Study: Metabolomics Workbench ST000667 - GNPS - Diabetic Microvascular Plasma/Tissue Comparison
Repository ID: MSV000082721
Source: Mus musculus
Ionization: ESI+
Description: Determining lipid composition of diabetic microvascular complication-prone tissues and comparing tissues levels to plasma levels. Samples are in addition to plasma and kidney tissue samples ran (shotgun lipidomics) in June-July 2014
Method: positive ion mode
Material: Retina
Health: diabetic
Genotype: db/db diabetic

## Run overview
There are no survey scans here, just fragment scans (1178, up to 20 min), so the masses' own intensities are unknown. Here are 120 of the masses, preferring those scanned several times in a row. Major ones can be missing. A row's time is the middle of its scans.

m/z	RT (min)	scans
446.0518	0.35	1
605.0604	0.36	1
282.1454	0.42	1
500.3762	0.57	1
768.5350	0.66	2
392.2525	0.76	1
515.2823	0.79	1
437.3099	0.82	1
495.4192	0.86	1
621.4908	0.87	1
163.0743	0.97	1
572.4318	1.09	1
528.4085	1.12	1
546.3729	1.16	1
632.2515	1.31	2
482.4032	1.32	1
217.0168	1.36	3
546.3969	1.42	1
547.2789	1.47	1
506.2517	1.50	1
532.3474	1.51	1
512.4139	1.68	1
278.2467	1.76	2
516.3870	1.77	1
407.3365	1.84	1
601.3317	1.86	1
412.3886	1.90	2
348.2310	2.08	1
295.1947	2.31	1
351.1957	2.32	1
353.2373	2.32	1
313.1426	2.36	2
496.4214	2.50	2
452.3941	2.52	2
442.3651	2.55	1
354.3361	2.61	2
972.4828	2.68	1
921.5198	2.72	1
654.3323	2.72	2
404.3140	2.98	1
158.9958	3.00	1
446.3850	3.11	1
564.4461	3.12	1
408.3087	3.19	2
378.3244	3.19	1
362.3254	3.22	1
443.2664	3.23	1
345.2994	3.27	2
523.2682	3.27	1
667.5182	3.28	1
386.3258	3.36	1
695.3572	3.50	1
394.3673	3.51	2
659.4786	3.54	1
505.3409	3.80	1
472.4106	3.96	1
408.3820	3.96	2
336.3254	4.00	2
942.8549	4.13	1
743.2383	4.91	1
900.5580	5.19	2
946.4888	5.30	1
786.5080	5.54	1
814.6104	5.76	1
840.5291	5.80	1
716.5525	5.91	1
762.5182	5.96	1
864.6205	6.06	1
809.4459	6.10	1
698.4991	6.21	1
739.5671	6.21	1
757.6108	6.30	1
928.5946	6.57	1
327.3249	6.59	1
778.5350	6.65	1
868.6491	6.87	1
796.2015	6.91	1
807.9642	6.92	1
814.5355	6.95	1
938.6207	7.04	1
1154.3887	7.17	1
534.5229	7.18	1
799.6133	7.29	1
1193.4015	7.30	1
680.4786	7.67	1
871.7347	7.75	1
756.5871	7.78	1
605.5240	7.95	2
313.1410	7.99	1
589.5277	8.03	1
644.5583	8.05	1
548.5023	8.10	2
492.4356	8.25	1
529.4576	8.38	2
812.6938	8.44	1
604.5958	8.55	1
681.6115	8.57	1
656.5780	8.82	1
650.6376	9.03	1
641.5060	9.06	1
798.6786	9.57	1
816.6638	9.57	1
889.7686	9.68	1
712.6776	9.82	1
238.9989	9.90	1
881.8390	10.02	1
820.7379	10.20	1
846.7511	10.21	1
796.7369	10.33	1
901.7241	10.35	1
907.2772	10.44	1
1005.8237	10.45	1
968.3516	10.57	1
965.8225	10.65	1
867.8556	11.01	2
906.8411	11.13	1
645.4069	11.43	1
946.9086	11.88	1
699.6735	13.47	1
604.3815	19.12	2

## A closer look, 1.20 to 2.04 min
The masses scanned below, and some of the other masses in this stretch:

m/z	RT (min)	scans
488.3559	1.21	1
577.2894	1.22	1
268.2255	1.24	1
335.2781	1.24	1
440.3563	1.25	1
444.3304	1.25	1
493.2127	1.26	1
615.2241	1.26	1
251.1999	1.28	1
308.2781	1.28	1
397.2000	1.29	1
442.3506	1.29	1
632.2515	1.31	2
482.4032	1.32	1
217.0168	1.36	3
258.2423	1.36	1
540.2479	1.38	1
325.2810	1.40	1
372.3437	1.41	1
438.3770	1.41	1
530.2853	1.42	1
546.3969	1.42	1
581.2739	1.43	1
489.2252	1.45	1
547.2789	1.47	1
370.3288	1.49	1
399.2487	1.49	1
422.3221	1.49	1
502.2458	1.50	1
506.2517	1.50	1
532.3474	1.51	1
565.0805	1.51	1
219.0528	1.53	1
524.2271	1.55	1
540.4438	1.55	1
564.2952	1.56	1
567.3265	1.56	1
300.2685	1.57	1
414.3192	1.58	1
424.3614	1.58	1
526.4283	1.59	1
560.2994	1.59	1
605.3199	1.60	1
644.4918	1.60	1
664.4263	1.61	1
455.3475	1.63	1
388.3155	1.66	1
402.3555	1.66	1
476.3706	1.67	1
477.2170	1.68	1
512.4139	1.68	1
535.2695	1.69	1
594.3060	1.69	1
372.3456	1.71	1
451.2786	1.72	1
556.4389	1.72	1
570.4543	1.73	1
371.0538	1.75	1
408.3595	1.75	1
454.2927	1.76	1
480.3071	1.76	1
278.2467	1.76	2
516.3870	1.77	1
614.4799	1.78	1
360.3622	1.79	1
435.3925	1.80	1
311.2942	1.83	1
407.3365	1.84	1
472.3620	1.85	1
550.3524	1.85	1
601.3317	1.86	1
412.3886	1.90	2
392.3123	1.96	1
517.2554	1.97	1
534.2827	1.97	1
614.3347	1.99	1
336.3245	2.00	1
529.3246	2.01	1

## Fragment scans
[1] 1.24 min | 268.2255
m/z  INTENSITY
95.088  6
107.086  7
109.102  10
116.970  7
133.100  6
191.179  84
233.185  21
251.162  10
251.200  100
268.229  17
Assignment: [M+NH4]+ of C16H26O2; best candidate, uncertain: Sclareolide, CC1(C)CCCC2(C)C1CCC1(C)OC(=O)CC12. Estimated probability 0.52.
Structure candidates for C16H26O2 [M+NH4]+, most likely first: Sclareolide, CC1(C)CCCC2(C)C1CCC1(C)OC(=O)CC12: 0.52; CC1CC2C(C)(C)CCCC2(C)C2CC(=O)OC12: 0.03; something else: 0.45
Fragment ions: 107.086: C8H11+ (C8H19NO2 lost); 109.102: C8H13+ (C8H17NO2 lost); 133.100: C10H13+; 191.179: C14H23+ (C2H7NO2 lost); 251.200: C16H27O2+ (NH3 lost); 268.229: C16H30NO2+ (precursor)

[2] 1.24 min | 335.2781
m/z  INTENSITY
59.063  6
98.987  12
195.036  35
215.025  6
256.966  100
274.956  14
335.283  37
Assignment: Tentative composition C18H39O5+. Another ion of the same compound would help confirm this.

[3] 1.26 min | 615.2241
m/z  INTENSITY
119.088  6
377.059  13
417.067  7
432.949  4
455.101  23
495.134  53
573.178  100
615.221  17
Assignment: Precursor loses C3H6 to 573.178. Tentative formulas, best first: C26H40NaO15+ 0.45. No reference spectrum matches.

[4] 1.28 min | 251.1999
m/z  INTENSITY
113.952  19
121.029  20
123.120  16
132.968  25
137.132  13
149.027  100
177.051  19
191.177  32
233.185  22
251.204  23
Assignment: Appears at about the same time as scan 1, and together they fit one molecule, C16H26O2, as [M+NH4]+ there and [M+H]+ here. The ion is then C16H27O2+.

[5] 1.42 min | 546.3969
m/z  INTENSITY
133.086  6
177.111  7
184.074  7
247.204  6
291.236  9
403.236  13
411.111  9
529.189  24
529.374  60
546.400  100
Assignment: Tentative composition C29H56NO8+. This scan alone may not settle the call. Estimated probability 0.72.
Structure candidates for C29H52O8 [M+NH4]+, most likely first: CCCCCCCCCc1ccc(OCCOCCOCCOCCOCCOCCOCCO)cc1: 0.13; CCCCCCC(C)(C)c1ccc(OCCOCCOCCOCCOCCOCCOCCO)cc1: 0.03; something else: 0.84
Fragment ions: 529.374: C29H53O8+ (NH3 lost); 546.400: C29H56NO8+ (precursor)

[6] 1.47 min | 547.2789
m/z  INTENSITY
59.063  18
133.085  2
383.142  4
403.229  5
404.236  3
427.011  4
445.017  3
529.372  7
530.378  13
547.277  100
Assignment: No confident formula. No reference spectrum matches.

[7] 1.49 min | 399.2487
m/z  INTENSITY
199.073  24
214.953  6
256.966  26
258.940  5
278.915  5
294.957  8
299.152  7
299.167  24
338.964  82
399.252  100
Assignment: Tentative composition C18H40O7P+.

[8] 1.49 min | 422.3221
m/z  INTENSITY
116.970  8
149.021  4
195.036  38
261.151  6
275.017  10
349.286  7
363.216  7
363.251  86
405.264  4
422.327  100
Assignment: Tentative composition C23H45NNaO4+. Estimated probability 0.90. Likely class: Fatty Acyls. This scan alone may not settle the call.
Fragment ions: 363.251: C20H36NaO4+ (C3H9N lost); 422.327: C23H45NNaO4+ (precursor)

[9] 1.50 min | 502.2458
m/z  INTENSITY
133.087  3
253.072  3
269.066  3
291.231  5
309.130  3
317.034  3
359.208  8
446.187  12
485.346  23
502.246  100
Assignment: Precursor loses C4H8 to 446.187. By mass alone: 133.087 C6H13O3+. No confident formula. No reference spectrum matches.

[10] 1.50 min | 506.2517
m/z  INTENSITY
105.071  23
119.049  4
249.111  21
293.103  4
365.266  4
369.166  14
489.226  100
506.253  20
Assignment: Tentative composition C30H36NO6+. Estimated probability 0.57.
Fragment ions: 105.071: C8H9+; 489.226: C30H33O6+ (NH3 lost); 506.253: C30H36NO6+ (precursor)

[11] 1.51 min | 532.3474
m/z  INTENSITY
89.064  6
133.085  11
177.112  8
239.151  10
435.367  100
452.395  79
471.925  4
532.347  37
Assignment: [M+NH4]+ of C24H50O9S; a weak lead is CCCCCCCCCCCCCCOCCOCCOCCOCCOCCOS(=O)(=O)O or something close to it. Estimated probability 0.55.
Fragment ions: 177.112: C8H17O4+; 435.367: C24H51O6+ (H3NO3S lost); 532.347: C24H54NO9S+ (precursor)

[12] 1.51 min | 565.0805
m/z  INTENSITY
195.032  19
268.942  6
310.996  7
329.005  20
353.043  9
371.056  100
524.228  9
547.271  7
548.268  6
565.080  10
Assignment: Tentative formulas, best first: C16H27N2O16P2+ 0.23. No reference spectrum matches.

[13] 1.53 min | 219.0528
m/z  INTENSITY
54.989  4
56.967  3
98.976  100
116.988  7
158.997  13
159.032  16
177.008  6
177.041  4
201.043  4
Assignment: Reads as metal adduct ion. Estimated probability 0.60.

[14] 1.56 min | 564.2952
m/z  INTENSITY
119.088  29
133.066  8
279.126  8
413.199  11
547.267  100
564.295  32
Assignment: Tentative composition C33H42NO7+. Estimated probability 0.57.
Fragment ions: 413.199: C27H27NO3+•; 547.267: C33H39O7+ (NH3 lost); 564.295: C33H42NO7+ (precursor)

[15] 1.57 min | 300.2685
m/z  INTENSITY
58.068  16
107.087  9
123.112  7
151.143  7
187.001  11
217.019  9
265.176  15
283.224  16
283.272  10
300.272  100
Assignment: By mass alone: 107.087 C8H11+. No confident formula. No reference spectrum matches.

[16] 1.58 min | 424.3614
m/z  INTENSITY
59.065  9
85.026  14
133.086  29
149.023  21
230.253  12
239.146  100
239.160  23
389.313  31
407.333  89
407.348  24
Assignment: The ion is C22H50NO6+. This scan alone may not settle the call.

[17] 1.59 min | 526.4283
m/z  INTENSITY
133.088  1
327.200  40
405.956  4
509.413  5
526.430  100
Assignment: C27H60NO8+; most likely C27H56O8 as [M+NH4]+. No structure assigned. Estimated probability 0.78. Likely class: Organooxygen compounds. This scan alone may not settle the call.
Fragment ions: 327.200: C14H31O8+ (C13H29N lost); 526.430: C27H60NO8+ (precursor)

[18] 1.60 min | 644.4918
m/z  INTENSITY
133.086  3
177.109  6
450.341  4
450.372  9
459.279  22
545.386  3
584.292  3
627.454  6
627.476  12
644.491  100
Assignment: Tentative composition C32H70NO11+. This spectrum alone may not be enough to confirm it.

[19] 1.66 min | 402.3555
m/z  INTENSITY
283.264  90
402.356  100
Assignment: Tentative composition C23H48NO4+. This scan alone may not settle the call. Estimated probability 0.70.
Fragment ions: 283.264: C18H35O2+ (C5H13NO2 lost); 402.356: C23H48NO4+ (precursor)

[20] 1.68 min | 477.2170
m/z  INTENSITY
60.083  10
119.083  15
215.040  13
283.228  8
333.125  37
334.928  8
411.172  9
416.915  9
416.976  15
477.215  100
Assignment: Tentative composition C22H39O7P2+. This scan alone may not settle the call. Estimated probability 0.69.
Fragment ions: 283.228: C17H31O3+ (C5H8O4P2 lost); 333.125: C11H27O7P2+ (C11H12 lost); 411.172: C17H33O7P2+ (C5H6 lost); 477.215: C22H39O7P2+ (precursor)

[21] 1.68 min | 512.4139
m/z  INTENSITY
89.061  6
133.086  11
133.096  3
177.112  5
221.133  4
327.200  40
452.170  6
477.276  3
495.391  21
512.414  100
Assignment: Tentative composition C26H58NO8+. This scan alone may not settle the call. Estimated probability 0.67.
Structure candidates for C26H54O8 [M+NH4]+, most likely first: Dodecylheptaglycol, CCCCCCCCCCCCOCCOCCOCCOCCOCCOCCOCCO: 0.41; something else: 0.59
Fragment ions: 133.086: C6H13O3+; 177.112: C8H17O4+; 327.200: C14H31O8+ (C12H27N lost); 495.391: C26H55O8+ (NH3 lost); 512.414: C26H58NO8+ (precursor)

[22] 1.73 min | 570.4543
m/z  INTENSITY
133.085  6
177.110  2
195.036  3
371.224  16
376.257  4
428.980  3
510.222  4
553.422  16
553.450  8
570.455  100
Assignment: Tentative composition C29H64NO9+. This scan alone may not settle the call.

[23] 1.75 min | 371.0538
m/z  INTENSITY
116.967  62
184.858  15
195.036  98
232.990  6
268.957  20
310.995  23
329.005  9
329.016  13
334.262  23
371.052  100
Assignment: Reads as metal adduct ion. This scan alone may not settle the call. Estimated probability 0.76.

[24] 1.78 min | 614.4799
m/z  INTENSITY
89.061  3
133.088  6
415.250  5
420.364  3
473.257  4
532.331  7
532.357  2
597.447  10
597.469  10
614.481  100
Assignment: Tentative composition C31H68NO10+. This scan alone may not settle the call.

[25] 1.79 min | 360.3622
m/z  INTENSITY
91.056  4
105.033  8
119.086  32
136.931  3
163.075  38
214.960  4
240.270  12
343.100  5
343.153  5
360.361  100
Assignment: C25H46N+; most likely C25H46N as [M]+. No structure assigned.

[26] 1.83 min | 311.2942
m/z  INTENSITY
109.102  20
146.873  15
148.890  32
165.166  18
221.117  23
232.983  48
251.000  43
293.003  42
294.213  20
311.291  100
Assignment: By mass alone: 109.102 C8H13+. No confident formula. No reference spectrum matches.

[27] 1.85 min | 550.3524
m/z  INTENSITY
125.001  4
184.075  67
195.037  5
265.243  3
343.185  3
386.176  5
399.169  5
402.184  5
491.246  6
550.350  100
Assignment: Tentative composition C27H53NO8P+. This scan alone may not settle the call.

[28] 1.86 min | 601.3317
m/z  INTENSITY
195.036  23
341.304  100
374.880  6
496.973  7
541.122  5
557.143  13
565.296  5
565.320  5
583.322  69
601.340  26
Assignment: Probably LPI 18:0, C27H53O12P, as [M+H]+. Estimated probability 0.79.
Fragment ions: 341.304: C21H41O3+; 583.322: C27H52O11P+ (H2O lost); 601.340: C27H54O12P+ (precursor)

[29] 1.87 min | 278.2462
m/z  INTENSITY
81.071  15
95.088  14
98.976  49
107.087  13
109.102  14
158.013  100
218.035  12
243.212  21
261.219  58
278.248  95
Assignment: No confident formula. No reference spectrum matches.

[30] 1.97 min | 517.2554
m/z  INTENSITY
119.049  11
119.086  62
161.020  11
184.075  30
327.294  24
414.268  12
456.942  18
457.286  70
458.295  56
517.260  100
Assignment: By mass alone: 119.086 C9H11+. No confident formula. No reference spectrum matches.

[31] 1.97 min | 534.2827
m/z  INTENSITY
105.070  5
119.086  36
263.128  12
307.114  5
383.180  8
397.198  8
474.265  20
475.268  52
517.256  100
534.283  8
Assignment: Precursor loses NH3 to 517.256, C2H4O2 to 474.265. By mass alone: 119.086 C9H11+, 105.070 C8H9+. Tentative formulas, best first: C28H44N3O3S2+ 0.11. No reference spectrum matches.

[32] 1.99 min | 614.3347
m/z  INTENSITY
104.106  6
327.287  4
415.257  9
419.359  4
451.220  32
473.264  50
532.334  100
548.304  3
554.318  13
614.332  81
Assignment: Precursor loses C2H4O2 to 554.318. By mass alone: 104.106 C5H14NO+. No confident formula. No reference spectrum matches.

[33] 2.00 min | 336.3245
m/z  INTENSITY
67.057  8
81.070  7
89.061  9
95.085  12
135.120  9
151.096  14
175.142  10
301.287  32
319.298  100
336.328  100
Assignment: Tentative composition C22H42NO+. Estimated probability 0.52.
Fragment ions: 81.070: C6H9+; 319.298: C22H39O+ (NH3 lost); 336.328: C22H42NO+ (precursor)

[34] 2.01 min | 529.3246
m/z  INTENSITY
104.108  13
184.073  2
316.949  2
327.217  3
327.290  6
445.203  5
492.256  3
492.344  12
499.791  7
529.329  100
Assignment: Tentative composition C26H51NaO7P+. Another ion of the same compound would help confirm this.

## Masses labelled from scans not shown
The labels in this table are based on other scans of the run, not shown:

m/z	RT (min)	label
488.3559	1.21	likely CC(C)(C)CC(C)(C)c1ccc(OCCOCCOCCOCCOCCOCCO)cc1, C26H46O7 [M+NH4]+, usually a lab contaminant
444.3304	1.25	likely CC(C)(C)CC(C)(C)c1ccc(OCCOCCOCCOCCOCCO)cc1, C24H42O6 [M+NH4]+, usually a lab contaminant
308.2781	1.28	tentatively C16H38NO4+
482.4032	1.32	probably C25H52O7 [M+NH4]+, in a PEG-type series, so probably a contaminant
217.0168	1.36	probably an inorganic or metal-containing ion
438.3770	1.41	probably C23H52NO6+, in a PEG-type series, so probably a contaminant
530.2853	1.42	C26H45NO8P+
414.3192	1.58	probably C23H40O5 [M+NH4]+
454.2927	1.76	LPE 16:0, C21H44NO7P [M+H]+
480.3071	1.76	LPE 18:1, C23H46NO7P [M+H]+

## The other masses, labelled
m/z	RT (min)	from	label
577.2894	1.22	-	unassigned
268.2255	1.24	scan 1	tentatively Sclareolide, C16H26O2 [M+NH4]+
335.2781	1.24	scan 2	tentatively C18H39O5+
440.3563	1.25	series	probably an ethoxylated polymer, one of a series 44.026 Da apart in neutral mass
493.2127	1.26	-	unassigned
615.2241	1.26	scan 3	unassigned
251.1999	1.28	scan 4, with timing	probably [M+H]+ of the molecule that gives 268.2255 (tentatively Sclareolide)
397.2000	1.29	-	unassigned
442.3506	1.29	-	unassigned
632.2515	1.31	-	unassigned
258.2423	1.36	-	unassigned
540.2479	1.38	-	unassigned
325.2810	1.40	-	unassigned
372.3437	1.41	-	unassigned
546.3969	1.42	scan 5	tentatively C29H56NO8+
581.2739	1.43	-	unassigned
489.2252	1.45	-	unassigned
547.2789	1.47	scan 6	unassigned
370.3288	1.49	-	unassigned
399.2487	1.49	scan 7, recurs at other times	tentatively C18H40O7P+ (perhaps background, or a peak's tail)
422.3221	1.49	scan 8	tentatively C23H45NNaO4+
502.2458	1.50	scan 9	unassigned
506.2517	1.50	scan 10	tentatively C30H36NO6+
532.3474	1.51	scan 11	tentatively CCCCCCCCCCCCCCOCCOCCOCCOCCOCCOS(=O)(=O)O or an isomer, C24H50O9S [M+NH4]+, usually a lab contaminant
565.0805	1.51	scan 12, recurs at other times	unassigned (perhaps background, or a peak's tail)
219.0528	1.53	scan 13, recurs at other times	probably a metal adduct ion (perhaps background, or a peak's tail)
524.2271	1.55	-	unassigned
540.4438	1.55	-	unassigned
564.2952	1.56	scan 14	tentatively C33H42NO7+
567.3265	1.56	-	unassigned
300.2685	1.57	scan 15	unassigned
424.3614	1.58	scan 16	probably C22H50NO6+
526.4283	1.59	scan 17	probably C27H56O8 [M+NH4]+, in a PEG-type series, so probably a contaminant
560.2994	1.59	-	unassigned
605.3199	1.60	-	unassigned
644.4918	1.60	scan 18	tentatively C32H70NO11+
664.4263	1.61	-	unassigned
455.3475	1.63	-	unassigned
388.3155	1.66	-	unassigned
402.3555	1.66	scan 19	tentatively C23H48NO4+
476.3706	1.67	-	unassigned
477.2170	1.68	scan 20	tentatively C22H39O7P2+
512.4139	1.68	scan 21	tentatively C26H58NO8+
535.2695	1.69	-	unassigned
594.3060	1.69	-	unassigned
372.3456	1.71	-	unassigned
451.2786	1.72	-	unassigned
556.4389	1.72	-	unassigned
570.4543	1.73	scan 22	tentatively C29H64NO9+, in a PEG-type series, so probably a contaminant
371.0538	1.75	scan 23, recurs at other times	probably a metal adduct ion (perhaps background, or a peak's tail)
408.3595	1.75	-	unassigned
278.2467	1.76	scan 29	unassigned
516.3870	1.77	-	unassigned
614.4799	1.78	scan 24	tentatively C31H68NO10+, in a PEG-type series, so probably a contaminant
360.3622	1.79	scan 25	probably C25H46N [M]+
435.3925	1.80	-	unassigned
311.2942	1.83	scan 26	unassigned
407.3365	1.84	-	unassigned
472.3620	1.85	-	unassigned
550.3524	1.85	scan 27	tentatively C27H53NO8P+
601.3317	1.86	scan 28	likely LPI 18:0, C27H53O12P [M+H]+
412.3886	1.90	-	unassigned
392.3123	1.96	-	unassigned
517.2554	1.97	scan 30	unassigned
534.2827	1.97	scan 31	unassigned
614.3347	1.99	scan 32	unassigned
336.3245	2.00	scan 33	tentatively C22H42NO+
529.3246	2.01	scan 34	tentatively C26H51NaO7P+

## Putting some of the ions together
- At 1.24 min, 2 masses probably come from one molecule, tentatively Sclareolide (C16H26O2): 268.2255 [M+NH4]+ and 251.1999 [M+H]+.